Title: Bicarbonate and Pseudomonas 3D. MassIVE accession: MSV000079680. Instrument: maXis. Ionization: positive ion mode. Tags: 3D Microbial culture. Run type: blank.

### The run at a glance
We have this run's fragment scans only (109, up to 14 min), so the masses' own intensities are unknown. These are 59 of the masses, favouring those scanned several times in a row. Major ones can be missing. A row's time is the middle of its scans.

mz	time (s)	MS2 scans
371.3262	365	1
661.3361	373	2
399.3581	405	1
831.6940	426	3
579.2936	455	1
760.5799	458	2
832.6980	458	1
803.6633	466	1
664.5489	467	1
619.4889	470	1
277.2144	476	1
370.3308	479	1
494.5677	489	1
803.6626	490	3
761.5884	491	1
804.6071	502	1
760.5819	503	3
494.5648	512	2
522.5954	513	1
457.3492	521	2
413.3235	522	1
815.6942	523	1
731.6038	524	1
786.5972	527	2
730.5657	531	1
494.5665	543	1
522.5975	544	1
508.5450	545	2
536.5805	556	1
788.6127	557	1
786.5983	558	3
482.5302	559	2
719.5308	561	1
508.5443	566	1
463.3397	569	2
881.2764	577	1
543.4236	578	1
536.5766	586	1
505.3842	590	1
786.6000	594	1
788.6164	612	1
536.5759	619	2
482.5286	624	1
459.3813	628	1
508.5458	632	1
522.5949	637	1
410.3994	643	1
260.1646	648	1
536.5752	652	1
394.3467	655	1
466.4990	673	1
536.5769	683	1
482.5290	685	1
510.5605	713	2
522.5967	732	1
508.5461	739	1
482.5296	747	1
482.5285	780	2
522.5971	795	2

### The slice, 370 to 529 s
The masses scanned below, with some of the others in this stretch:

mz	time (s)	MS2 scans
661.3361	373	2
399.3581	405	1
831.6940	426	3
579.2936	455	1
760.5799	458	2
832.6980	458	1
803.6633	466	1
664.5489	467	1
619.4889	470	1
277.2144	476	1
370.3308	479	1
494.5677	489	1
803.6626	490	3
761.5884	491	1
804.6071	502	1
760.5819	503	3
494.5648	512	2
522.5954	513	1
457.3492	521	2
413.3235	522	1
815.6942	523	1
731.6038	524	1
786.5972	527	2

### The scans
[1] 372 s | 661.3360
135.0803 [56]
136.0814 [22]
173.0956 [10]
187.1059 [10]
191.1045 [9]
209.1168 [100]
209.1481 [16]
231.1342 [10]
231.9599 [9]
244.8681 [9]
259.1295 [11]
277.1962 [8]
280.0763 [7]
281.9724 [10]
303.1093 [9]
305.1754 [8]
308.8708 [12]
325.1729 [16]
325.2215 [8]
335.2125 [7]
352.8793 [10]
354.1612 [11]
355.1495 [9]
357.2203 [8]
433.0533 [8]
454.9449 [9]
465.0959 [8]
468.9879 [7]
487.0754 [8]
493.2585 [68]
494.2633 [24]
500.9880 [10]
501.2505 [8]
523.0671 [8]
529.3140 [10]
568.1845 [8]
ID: Best ion formula, uncertain: C39H49O9+.
Candidates for C39H48O9 [M+H]+, with the chance of each: 0.18 CC(C)(c1ccc(OCC(O)CO)cc1)c1ccc(OCC(O)COc2ccc(C(C)(C)c3ccc(OCC(O)CO)cc3)cc2)cc1 | 0.11 COC(O)COc1ccc(C(C)(C)c2ccc(OCC(O)COc3ccc(C(C)(C)c4ccc(OCC(O)OC)cc4)cc3)cc2)cc1 | 0.71 other
Fragment ions: 529.3140 = C31H45O7+ | 501.2505 = C28H37O8+ | 493.2585 = C30H37O6+ | 357.2203 = C26H29O+ | 355.1495 = C28H19+ | 354.1612 = C25H22O2+• | 325.2215 = C15H33O7+ | 305.1754 = C18H25O4+ | 303.1093 = C13H19O8+ | 277.1962 = C21H25+ | 209.1168 = C12H17O3+ | 173.0956 = C12H13O+ | 135.0803 = C9H11O+

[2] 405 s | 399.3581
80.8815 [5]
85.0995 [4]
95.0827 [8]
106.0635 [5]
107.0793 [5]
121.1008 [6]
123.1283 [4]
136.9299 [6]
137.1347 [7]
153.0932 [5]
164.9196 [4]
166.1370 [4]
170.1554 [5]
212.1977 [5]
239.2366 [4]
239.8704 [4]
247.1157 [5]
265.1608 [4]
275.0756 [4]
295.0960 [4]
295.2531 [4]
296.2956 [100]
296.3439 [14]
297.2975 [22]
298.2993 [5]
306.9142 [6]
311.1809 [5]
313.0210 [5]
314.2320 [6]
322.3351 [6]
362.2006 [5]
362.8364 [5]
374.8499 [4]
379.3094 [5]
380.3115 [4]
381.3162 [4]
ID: Likely formula C23H46N2O3 ([M+H]+, ion C23H47N2O3+).
Candidates for C23H46N2O3 [M+H]+, with the chance of each: 0.50 pendecamaine, CCCCCCCCCCCCCCCC(=O)NCCC[N+](C)(C)CC(=O)[O-] | 0.50 other
Fragment ions: 296.2956 = C19H38NO+ | 239.2366 = C16H31O+ | 121.1008 = C9H13+

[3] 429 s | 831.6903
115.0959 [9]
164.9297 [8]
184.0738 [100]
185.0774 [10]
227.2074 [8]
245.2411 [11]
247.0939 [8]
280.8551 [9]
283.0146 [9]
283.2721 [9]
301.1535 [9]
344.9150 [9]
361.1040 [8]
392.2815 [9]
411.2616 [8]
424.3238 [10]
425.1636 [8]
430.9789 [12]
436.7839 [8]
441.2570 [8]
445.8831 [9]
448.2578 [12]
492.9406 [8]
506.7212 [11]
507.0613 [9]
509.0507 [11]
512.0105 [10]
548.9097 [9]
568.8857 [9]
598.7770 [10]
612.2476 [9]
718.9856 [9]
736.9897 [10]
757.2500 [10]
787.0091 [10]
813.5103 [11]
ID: A weak lead: SM 42:0;O4, C47H97N2O8P, [M+H-H2O]+. This scan alone may not settle the call.
Fragment ions: 283.2721 = C17H35N2O+ | 184.0738 = C5H15NO4P+

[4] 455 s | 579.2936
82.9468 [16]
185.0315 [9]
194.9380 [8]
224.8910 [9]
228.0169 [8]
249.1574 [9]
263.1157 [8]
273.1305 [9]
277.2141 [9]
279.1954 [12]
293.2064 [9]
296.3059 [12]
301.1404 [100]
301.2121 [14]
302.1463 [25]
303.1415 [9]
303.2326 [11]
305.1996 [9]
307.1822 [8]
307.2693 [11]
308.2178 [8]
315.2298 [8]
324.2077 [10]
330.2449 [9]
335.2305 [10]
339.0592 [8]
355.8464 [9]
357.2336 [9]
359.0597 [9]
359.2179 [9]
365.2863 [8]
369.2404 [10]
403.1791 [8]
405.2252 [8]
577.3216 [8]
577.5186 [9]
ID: Best ion formula, uncertain: C32H44NaO8+.
Fragment ions: 359.2179 = C20H32NaO4+ | 303.2326 = C20H31O2+ | 301.2121 = C18H30NaO2+ | 301.1404 = C16H22NaO4+ | 293.2064 = C16H30NaO3+ | 279.1954 = C17H27O3+ | 273.1305 = C11H22NaO6+

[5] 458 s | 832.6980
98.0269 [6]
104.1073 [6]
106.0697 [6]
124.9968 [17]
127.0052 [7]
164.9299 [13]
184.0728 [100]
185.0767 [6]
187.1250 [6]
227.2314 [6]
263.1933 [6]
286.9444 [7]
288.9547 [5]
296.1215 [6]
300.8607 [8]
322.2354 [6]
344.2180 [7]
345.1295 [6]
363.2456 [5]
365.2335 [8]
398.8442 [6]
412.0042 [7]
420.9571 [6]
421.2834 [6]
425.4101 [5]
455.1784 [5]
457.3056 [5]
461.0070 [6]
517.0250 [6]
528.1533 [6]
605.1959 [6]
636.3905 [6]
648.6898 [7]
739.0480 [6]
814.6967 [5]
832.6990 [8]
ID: Best ion formula, uncertain: C47H96N2O7P+.

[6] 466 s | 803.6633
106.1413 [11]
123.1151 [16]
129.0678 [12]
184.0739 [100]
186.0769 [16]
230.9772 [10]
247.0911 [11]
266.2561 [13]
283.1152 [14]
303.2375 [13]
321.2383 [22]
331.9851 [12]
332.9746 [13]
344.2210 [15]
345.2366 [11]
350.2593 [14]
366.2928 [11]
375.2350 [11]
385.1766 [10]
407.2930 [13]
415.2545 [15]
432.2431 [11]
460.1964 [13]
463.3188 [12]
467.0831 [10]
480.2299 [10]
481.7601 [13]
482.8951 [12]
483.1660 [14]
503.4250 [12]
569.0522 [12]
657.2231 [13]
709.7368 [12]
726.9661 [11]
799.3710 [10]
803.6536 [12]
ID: Best ion formula, uncertain: C45H92N2O7P+.

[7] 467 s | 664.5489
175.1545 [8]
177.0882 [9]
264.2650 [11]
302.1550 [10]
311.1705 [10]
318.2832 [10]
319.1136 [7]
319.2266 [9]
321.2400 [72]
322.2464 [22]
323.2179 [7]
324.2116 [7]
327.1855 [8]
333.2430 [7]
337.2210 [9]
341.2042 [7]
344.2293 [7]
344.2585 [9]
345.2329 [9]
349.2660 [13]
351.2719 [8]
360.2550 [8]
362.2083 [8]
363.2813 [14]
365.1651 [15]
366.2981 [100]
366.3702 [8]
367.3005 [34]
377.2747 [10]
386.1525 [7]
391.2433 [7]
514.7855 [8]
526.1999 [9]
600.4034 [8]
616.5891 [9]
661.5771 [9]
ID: Best ion formula, uncertain: C40H74NO6+. This scan alone may not settle the call.
Fragment ions: 366.3702 = C24H48NO+ | 366.2981 = C22H40NO3+ | 360.2550 = C22H34NO3+ | 351.2719 = C18H39O6+ | 344.2585 = C22H34NO2+ | 333.2430 = C21H33O3+ | 321.2400 = C20H33O3+ | 319.2266 = C20H31O3+

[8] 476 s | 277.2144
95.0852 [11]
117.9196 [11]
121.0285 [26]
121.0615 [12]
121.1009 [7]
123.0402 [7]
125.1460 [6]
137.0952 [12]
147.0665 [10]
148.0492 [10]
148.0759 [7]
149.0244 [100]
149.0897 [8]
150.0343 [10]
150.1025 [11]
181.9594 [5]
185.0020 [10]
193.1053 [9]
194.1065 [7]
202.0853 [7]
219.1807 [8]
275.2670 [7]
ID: Low-mass fragments fit 121.1009 C9H13+, 95.0852 C7H11+.

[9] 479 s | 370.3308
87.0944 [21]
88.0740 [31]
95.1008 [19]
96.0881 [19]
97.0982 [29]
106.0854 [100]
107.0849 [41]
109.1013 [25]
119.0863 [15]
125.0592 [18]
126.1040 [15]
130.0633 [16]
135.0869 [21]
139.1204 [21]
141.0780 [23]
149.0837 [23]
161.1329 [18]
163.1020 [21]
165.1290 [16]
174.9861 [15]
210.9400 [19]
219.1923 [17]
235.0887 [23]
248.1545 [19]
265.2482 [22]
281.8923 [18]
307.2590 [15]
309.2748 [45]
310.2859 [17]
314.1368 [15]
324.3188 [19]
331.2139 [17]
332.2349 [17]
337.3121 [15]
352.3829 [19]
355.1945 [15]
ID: The ion is C22H44NO3+. Much of the strong signal is not assigned to this ion.

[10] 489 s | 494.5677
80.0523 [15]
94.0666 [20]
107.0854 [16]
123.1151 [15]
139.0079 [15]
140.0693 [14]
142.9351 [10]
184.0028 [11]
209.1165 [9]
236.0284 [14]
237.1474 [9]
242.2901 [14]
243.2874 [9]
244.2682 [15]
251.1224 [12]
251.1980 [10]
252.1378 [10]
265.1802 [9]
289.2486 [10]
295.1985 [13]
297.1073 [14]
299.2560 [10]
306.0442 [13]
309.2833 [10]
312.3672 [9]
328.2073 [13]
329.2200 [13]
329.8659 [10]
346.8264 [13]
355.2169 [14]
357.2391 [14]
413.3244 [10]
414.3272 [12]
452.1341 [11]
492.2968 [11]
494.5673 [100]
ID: Best ion formula, uncertain: C34H72N+. This scan alone may not settle the call. Much of the strong signal is not assigned to this ion.

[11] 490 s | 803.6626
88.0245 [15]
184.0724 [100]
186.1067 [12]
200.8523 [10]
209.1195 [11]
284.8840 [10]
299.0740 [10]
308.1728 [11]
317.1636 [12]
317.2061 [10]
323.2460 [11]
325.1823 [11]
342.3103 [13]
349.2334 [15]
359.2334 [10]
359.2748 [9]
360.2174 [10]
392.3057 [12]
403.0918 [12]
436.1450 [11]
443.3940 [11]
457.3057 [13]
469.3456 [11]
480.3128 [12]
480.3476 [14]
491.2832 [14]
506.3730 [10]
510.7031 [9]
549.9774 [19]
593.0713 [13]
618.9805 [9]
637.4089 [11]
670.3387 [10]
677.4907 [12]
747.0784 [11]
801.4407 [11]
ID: Best ion formula, uncertain: C45H92N2O7P+. This scan alone may not settle the call.

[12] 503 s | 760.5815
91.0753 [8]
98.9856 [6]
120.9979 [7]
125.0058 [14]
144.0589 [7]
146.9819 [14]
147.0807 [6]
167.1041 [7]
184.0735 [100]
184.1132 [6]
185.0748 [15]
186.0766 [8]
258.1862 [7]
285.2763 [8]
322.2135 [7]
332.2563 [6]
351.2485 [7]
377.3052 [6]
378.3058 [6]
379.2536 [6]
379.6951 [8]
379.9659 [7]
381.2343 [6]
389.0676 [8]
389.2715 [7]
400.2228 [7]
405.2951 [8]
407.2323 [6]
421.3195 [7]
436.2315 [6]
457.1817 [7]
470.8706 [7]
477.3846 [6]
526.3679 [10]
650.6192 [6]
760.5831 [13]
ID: Likely the lipid PC 34:1 (C42H82NO8P, [M+H]+).
Fragment ions: 760.5831 = C42H83NO8P+ precursor | 407.2323 = C23H36O4P+ | 400.2228 = C20H35NO5P+ | 377.3052 = C24H41O3+ | 332.2563 = C21H34NO2+ | 285.2763 = C18H37O2+ | 258.1862 = C17H24NO+ | 184.1132 = C13H14N+ | 184.0735 = C5H15NO4P+ | 147.0807 = C10H11O+ | 91.0753 = C4H11O2+

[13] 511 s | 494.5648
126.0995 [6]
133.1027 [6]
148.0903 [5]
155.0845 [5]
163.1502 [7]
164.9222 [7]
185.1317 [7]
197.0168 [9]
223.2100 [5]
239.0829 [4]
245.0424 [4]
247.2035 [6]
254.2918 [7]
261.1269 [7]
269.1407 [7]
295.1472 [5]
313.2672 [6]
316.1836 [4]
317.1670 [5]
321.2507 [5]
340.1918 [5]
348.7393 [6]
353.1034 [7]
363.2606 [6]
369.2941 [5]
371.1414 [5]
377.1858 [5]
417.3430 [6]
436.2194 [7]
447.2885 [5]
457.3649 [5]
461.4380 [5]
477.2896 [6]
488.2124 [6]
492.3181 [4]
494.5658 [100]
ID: Best ion formula, uncertain: C34H72N+. This scan alone may not settle the call.

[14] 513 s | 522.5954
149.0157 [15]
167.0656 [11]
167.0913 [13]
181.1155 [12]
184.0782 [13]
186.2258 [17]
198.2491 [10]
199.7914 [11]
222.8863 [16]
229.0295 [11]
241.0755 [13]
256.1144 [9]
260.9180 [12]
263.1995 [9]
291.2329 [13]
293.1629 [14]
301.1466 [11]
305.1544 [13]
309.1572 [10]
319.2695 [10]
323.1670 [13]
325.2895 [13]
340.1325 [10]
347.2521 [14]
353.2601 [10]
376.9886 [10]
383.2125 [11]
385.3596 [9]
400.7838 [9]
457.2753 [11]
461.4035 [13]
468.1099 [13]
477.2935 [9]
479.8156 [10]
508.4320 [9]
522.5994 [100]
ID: Best ion formula, uncertain: C36H76N+. This scan alone may not settle the call. Much of the strong signal is not assigned to this ion.

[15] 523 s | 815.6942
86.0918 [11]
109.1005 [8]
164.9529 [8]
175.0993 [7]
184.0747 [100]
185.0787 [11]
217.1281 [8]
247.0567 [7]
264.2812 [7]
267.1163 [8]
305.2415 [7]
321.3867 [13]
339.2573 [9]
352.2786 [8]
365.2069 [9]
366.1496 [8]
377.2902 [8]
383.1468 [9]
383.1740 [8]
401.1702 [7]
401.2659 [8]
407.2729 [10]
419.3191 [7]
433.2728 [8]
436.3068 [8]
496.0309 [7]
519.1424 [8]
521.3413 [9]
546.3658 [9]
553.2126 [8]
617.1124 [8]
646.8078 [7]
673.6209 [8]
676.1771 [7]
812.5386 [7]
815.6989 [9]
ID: Likely the lipid SM 42:1;O2 (C47H95N2O6P, [M+H]+). This scan alone may not settle the call.
Fragment ions: 815.6989 = C47H96N2O6P+ precursor | 184.0747 = C12H10NO+ | 109.1005 = C8H13+

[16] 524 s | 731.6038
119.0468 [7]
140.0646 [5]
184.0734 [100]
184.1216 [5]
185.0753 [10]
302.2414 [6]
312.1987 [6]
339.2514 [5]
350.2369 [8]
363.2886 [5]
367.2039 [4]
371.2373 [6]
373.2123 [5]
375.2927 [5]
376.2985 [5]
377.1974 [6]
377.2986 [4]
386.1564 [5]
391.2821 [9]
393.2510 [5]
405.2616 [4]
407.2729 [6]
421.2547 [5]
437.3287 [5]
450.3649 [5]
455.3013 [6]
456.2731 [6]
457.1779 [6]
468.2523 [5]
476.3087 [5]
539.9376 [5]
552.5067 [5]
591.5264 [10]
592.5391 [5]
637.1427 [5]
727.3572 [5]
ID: sphingomyelin; SM 36:1;O2; C41H83N2O6P; [M+H]+.
Fragment ions: 592.5391 = C34H75NO4P+ | 363.2886 = C23H39O3+ | 184.0734 = C5H15NO4P+

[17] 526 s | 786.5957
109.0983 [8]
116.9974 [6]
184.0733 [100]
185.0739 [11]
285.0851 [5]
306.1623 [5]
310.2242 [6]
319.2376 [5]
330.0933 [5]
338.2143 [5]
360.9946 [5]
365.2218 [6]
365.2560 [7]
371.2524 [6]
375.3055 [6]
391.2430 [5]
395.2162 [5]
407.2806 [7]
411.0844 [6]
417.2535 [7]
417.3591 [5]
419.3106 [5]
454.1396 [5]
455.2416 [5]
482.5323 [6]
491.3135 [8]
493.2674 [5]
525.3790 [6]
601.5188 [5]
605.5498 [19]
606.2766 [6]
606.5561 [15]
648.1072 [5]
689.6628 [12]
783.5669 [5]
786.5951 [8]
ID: Best ion formula, uncertain: C44H85NO8P+.
Fragment ions: 786.5951 = C44H85NO8P+ precursor | 605.5498 = C39H73O4+ | 601.5188 = C39H69O4+ | 491.3135 = C25H48O7P+ | 482.5323 = C32H68NO+ | 417.2535 = C25H38O3P+ | 407.2806 = C24H39O5+ | 395.2162 = C18H36O7P+ | 375.3055 = C28H39+ | 371.2524 = C17H40O6P+ | 365.2218 = C21H34O3P+ | 319.2376 = C17H36O3P+ | 184.0733 = C5H15NO4P+

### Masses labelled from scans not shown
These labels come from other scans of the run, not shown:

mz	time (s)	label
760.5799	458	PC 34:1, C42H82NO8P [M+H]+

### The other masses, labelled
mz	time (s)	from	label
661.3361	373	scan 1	tentatively C39H49O9+
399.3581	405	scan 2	probably C23H46N2O3 [M+H]+
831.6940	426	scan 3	tentatively SM 42:0;O4, C47H97N2O8P [M+H-H2O]+
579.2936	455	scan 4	tentatively C32H44NaO8+
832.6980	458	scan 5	perhaps an isotope peak of C47H96N2O7P+
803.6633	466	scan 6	tentatively C45H92N2O7P+
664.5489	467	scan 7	tentatively C40H74NO6+
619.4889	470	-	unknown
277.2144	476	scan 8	unknown
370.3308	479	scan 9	probably C22H44NO3+ (the spectrum may be mixed)
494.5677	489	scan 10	tentatively C34H72N+ (the spectrum may be mixed)
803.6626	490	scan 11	tentatively C45H92N2O7P+
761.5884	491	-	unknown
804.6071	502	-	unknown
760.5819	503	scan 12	likely PC 34:1, C42H82NO8P [M+H]+
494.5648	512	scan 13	tentatively C34H72N+
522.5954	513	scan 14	tentatively C36H76N+ (the spectrum may be mixed)
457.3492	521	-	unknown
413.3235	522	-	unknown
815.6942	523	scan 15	likely SM 42:1;O2, C47H95N2O6P [M+H]+
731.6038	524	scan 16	SM 36:1;O2, C41H83N2O6P [M+H]+
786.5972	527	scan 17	tentatively C44H85NO8P+